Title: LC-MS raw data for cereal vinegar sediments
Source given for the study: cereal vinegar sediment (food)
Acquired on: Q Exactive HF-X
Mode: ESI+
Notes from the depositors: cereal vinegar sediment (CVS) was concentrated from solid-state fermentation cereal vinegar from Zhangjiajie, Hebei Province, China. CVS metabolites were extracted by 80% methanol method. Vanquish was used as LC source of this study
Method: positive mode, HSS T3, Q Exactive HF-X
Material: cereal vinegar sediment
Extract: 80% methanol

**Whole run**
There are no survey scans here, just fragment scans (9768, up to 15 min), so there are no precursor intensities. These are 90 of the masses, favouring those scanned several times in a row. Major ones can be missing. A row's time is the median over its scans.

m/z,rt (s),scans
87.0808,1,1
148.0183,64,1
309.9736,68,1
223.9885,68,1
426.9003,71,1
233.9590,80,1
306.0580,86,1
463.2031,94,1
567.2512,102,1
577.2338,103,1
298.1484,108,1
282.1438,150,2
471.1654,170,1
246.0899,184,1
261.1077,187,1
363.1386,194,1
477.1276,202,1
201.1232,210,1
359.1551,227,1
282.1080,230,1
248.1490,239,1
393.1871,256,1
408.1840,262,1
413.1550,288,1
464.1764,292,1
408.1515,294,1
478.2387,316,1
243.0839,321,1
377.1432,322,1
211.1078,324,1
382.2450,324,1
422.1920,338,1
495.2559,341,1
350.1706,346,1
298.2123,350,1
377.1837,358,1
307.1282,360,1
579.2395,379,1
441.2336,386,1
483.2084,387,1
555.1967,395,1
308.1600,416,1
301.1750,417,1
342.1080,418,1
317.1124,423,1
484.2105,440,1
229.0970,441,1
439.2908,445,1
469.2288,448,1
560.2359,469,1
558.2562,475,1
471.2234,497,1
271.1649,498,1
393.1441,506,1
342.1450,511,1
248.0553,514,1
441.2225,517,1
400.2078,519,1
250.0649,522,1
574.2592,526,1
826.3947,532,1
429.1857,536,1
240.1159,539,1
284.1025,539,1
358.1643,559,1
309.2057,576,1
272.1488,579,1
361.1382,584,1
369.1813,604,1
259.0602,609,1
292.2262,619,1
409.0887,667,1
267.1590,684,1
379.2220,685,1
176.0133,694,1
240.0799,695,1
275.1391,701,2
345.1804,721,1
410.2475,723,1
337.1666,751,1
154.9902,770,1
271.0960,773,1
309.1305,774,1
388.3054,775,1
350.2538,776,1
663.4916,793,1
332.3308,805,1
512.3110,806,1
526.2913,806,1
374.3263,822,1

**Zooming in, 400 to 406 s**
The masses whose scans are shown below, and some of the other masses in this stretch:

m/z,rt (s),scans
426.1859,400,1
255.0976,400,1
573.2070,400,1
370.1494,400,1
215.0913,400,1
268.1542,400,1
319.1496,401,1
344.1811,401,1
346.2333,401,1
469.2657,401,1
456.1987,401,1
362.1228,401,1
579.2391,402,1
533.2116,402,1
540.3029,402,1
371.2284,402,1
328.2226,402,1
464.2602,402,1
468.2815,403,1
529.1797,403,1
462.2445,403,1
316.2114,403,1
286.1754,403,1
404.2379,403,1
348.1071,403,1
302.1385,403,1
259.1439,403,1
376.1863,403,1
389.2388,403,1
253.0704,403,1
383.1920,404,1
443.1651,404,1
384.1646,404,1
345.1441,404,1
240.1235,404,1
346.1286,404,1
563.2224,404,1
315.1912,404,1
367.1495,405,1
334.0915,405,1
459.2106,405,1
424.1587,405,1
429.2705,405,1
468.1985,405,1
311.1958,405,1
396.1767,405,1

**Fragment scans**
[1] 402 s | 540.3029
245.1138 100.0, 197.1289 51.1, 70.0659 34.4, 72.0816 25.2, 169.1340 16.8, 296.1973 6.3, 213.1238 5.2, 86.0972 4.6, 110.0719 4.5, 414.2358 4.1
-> Ion C25H42N5O8+, likely [M+H]+ of C25H41N5O8; structure open.
Possible structures for C25H41N5O8 [M+H]+ (probability):
- CC(C)C(N)C(=O)N1CCCC1C(=O)NC(C(=O)N1CCCC1C(=O)NC(CCC(=O)O)C(=O)O)C(C)C (in silico) 17%
- not listed 83%

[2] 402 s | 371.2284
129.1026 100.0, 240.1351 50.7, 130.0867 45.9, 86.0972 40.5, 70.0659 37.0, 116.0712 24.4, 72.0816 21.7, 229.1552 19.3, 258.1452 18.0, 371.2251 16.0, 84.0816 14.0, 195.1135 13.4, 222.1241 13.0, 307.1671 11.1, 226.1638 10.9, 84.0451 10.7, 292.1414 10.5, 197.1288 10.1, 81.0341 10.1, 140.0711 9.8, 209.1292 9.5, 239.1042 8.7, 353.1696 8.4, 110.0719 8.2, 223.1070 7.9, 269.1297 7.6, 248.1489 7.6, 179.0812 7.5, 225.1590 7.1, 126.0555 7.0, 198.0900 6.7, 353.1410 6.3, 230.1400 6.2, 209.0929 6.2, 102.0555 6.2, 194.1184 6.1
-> Ion C17H31N4O5+, likely [M+H]+ of C17H30N4O5; structure open.

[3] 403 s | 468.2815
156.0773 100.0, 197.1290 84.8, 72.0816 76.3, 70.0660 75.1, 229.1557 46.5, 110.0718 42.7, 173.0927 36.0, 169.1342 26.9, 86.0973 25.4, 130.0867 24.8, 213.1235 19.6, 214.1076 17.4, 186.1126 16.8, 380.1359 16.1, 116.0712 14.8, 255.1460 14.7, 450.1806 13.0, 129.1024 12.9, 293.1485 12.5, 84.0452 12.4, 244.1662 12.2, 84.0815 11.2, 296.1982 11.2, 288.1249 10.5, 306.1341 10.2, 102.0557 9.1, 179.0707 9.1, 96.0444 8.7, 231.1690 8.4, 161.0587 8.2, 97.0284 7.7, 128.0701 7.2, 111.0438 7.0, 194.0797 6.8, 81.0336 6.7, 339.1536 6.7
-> Composition C22H38N5O6+; not identified further. Another ion of the same compound would help confirm this.

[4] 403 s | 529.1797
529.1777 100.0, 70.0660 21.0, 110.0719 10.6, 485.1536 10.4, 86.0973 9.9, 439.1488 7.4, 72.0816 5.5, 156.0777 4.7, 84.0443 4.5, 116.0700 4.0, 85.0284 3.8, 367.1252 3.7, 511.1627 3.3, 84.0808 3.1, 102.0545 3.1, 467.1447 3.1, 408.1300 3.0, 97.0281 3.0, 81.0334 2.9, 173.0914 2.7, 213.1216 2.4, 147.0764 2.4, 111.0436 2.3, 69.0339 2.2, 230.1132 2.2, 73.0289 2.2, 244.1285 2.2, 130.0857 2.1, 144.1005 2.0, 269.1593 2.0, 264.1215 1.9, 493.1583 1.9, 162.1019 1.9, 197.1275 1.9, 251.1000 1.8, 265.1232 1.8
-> Small ions: 156.0777 C6H10N3O2+, 110.0719 C5H8N3+, 86.0973 C5H12N+, 84.0443 C4H6NO+, 72.0816 C4H10N+. Formula: undetermined. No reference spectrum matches.

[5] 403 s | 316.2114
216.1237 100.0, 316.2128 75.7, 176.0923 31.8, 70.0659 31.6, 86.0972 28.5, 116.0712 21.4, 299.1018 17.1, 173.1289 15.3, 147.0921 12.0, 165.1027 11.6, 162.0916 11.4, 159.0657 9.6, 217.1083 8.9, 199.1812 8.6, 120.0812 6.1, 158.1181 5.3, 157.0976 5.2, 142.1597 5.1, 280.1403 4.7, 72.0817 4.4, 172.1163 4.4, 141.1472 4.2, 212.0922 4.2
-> Ion C16H30NO5+, likely [M+H]+ of C16H29NO5; structure open.
Possible structures for C16H29NO5 [M+H]+ (probability):
- COC(=O)CCC(=O)OCCN1C(C)(C)CC(O)CC1(C)C 45%
- C=C(CC(=O)OC)OOCCN1C(C)(C)CC(O)CC1(C)C 19%
- not listed 36%

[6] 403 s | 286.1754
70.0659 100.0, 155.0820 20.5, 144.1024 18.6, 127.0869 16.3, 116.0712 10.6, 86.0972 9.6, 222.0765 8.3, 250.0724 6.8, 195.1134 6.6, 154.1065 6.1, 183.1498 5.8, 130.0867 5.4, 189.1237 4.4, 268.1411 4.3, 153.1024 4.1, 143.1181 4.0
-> Ion C13H24N3O4+, likely [M+H]+ of C13H23N3O4; structure open.
Possible structures for C13H23N3O4 [M+H]+ (probability):
- Gly-Pro-Ile, CCC(C)C(NC(=O)C1CCCN1C(=O)CN)C(=O)O 15%
- Gly-Pro-Leu, CC(C)CC(NC(=O)C1CCCN1C(=O)CN)C(=O)O 10%
- not listed 75%

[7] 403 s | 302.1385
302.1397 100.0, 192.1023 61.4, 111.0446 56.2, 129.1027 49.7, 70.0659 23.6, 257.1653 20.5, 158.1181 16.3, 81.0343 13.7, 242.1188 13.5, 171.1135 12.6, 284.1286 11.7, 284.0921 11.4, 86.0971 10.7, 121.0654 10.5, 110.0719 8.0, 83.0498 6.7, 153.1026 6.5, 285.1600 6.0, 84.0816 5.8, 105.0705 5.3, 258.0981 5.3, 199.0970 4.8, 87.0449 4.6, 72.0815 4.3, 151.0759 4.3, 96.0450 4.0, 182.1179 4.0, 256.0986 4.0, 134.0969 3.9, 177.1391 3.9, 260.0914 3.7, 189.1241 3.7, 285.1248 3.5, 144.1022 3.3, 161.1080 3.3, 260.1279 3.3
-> Precursor loses H2O to 284.1286, C2H4O2 to 242.1188. Peaks explained: 192.1023 C11H14NO2+, 111.0446 C6H7O2+, 81.0343 C5H5O+, 70.0659 C4H8N+. Best ion formula, uncertain: C17H20NO4+.

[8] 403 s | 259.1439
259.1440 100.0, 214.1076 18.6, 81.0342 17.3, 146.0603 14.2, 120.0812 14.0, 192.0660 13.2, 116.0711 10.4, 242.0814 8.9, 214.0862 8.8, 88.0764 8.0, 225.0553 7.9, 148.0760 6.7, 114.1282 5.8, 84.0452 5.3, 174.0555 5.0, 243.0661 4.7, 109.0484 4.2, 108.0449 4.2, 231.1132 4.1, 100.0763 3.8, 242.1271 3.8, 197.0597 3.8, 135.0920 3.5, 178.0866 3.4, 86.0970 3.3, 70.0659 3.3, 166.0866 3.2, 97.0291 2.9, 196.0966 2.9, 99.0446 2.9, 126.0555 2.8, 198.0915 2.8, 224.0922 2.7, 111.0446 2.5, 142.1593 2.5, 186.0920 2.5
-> Precursor loses C2H4 to 231.1132, C2H7N to 214.0862. Best ion formula, uncertain: C15H19N2O2+. May be an in-source fragment.

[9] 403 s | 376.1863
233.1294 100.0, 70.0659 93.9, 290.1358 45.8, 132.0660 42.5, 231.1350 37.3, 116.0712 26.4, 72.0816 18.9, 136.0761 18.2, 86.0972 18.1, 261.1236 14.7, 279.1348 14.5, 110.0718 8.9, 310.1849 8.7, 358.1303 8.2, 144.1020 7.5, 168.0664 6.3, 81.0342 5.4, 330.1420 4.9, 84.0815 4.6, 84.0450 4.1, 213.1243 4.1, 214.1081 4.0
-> Tentatively Pro-Tyr-Pro, O=C(NC(Cc1ccc(O)cc1)C(=O)N1CCCC1C(=O)O)C1CCCN1 or a related isomer (C19H25N3O5, [M+H]+).
Possible structures for C19H25N3O5 [M+H]+ (probability):
- Pro-Tyr-Pro, O=C(NC(Cc1ccc(O)cc1)C(=O)N1CCCC1C(=O)O)C1CCCN1 17%
- not listed 83%

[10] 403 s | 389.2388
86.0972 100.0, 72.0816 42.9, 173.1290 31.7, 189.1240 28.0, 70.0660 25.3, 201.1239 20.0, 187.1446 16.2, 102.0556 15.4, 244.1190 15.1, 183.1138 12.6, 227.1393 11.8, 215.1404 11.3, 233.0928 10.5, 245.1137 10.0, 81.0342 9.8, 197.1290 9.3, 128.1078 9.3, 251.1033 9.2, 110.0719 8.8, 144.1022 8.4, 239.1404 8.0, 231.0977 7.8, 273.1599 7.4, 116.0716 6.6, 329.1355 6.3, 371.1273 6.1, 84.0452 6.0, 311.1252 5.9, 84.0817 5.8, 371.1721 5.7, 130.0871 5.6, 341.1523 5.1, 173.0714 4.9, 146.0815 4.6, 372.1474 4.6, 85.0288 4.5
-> Best ion formula, uncertain: C17H33N4O6+.
Possible structures for C17H32N4O6 [M+H]+ (probability):
- CCC(C)C(NC(=O)C(N)CO)C(=O)NC(C(=O)NC(C)C(=O)O)C(C)C 13%
- not listed 87%

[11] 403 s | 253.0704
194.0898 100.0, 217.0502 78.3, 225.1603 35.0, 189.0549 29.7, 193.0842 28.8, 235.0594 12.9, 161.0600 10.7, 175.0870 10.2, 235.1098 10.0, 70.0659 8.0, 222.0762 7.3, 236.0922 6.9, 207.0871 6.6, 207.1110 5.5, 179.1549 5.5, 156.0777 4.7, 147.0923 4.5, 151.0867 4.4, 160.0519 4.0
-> Precursor loses 2 H2O to 217.0502, CH2O2 + H2O to 189.0549. Assigned product ions: 217.0502 C12H9O4+, 189.0549 C11H9O3+, 161.0600 C10H9O2+. Ion C12H13O6+, likely [M+H]+ of C12H12O6; structure open.

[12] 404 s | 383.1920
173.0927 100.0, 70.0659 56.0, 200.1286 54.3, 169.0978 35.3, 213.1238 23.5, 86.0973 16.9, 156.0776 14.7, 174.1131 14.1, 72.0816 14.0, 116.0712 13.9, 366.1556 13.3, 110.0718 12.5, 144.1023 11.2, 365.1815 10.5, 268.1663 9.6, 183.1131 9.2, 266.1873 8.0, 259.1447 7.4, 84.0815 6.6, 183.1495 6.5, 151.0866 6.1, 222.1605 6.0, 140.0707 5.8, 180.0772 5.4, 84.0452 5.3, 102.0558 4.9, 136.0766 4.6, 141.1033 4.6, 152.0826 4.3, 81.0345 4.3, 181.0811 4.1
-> Formula candidates: C17H27N4O6+, score 0.80. The first would be C17H26N4O6 as [M+H]+. Under C17H27N4O6+: assigned ions: 173.0927 C7H13N2O3+, 70.0659 C4H8N+. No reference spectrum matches.

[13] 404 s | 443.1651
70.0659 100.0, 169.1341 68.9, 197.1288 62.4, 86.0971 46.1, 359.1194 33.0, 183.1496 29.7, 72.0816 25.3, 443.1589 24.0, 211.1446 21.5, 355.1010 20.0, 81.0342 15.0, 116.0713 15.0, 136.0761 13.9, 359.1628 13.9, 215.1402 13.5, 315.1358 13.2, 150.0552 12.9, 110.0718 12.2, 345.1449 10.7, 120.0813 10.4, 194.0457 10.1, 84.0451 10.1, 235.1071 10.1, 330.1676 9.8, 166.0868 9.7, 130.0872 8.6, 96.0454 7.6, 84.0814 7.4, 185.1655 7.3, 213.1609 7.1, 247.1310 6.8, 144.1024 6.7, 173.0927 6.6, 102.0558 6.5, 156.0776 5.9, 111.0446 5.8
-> Small ions: 169.1341 C9H17N2O+, 86.0971 C5H12N+, 81.0342 C5H5O+, 72.0816 C4H10N+, 70.0659 C4H8N+. Formula candidates: C19H27N2O10+, score 0.39. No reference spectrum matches.

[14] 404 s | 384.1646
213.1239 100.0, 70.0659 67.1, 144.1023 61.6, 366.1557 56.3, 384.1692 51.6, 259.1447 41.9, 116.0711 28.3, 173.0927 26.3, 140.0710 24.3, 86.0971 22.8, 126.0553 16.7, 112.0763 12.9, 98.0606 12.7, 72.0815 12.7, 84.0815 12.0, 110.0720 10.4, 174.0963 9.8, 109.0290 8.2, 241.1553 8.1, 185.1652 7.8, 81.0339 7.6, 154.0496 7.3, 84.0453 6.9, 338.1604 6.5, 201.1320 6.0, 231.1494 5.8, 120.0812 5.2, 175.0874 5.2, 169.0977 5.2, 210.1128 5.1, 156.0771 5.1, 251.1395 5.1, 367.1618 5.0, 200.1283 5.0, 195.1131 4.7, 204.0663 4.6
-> Precursor loses H2O to 366.1557. Best ion formula, uncertain: C18H26NO8+. Another ion of the same compound would help confirm this.

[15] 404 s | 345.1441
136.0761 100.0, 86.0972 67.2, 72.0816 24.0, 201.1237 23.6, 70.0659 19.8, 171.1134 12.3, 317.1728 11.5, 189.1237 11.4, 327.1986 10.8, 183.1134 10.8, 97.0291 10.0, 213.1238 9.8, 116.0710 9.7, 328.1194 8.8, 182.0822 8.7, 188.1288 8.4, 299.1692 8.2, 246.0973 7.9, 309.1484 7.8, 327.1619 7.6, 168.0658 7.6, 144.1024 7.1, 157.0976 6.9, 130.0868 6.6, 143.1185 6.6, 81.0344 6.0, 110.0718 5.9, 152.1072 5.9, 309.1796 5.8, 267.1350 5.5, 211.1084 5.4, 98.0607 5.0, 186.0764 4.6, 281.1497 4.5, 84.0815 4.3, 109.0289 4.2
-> Best ion formula, uncertain: C18H21N2O5+.

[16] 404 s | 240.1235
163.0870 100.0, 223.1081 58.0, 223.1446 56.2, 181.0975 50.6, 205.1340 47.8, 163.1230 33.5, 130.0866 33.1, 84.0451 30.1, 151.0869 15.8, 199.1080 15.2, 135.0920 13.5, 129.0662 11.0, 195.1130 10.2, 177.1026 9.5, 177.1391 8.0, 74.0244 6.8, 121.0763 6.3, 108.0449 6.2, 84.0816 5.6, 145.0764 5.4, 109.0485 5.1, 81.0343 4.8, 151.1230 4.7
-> Best ion formula, uncertain: C12H18NO4+. This scan alone may not settle the call. Much of the strong signal is not assigned to this ion.

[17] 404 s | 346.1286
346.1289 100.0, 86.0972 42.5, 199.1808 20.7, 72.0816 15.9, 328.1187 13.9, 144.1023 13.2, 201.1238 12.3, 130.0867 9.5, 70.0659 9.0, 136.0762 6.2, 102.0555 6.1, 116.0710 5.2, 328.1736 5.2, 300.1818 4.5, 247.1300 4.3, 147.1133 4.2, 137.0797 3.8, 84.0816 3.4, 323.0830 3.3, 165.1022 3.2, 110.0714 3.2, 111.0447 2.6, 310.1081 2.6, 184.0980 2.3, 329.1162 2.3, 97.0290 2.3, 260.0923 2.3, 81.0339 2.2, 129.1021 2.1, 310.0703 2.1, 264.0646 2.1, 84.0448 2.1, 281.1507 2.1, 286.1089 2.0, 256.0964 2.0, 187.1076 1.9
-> Precursor loses H2O to 328.1187. Best ion formula, uncertain: C18H20NO6+. Another ion of the same compound would help confirm this.

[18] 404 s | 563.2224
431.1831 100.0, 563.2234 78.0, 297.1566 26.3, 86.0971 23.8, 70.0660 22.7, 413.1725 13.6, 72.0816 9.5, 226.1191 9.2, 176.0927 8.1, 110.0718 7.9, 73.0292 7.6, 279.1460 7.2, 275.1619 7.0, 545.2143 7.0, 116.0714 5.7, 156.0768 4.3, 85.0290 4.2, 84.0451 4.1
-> Precursor loses C5H8O4 to 431.1831. Small ions: 116.0714 C5H10NO2+, 110.0718 C5H8N3+, 86.0971 C5H12N+, 73.0292 C3H5O2+. Formula: undetermined. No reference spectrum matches.

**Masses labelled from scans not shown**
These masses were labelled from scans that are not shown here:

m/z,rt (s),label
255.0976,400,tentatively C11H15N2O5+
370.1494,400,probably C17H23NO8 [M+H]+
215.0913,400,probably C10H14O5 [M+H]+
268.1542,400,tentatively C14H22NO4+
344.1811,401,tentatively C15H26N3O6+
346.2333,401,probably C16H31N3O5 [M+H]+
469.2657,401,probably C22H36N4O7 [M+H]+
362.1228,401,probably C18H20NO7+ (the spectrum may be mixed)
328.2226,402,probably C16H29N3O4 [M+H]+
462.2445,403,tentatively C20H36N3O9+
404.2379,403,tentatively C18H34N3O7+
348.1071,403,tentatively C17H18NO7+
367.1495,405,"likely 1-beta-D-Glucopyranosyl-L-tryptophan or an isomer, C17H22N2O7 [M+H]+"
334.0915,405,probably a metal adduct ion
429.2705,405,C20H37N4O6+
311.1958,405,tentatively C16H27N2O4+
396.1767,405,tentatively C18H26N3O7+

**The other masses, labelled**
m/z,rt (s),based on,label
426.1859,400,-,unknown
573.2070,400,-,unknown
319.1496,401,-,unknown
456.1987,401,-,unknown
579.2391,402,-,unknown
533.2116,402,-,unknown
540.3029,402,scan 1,probably C25H41N5O8 [M+H]+
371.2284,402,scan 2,probably C17H30N4O5 [M+H]+
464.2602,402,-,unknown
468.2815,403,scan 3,probably C22H38N5O6+
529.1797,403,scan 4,unknown
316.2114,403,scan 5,probably C16H29NO5 [M+H]+
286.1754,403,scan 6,probably C13H23N3O4 [M+H]+
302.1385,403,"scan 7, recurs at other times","tentatively C17H20NO4+ (perhaps background, or a peak's tail)"
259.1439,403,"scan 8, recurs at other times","tentatively C15H19N2O2+ (perhaps background, or a peak's tail)"
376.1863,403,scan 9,"tentatively Pro-Tyr-Pro or an isomer, C19H25N3O5 [M+H]+"
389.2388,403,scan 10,tentatively C17H33N4O6+
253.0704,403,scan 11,probably C12H12O6 [M+H]+
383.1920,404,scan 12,unknown
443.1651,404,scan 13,unknown
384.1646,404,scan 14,tentatively C18H26NO8+
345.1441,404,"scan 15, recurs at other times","tentatively C18H21N2O5+ (perhaps background, or a peak's tail)"
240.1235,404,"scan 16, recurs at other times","tentatively C12H18NO4+ (the spectrum may be mixed) (perhaps background, or a peak's tail)"
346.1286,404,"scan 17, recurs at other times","tentatively C18H20NO6+ (perhaps background, or a peak's tail)"
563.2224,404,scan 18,unknown
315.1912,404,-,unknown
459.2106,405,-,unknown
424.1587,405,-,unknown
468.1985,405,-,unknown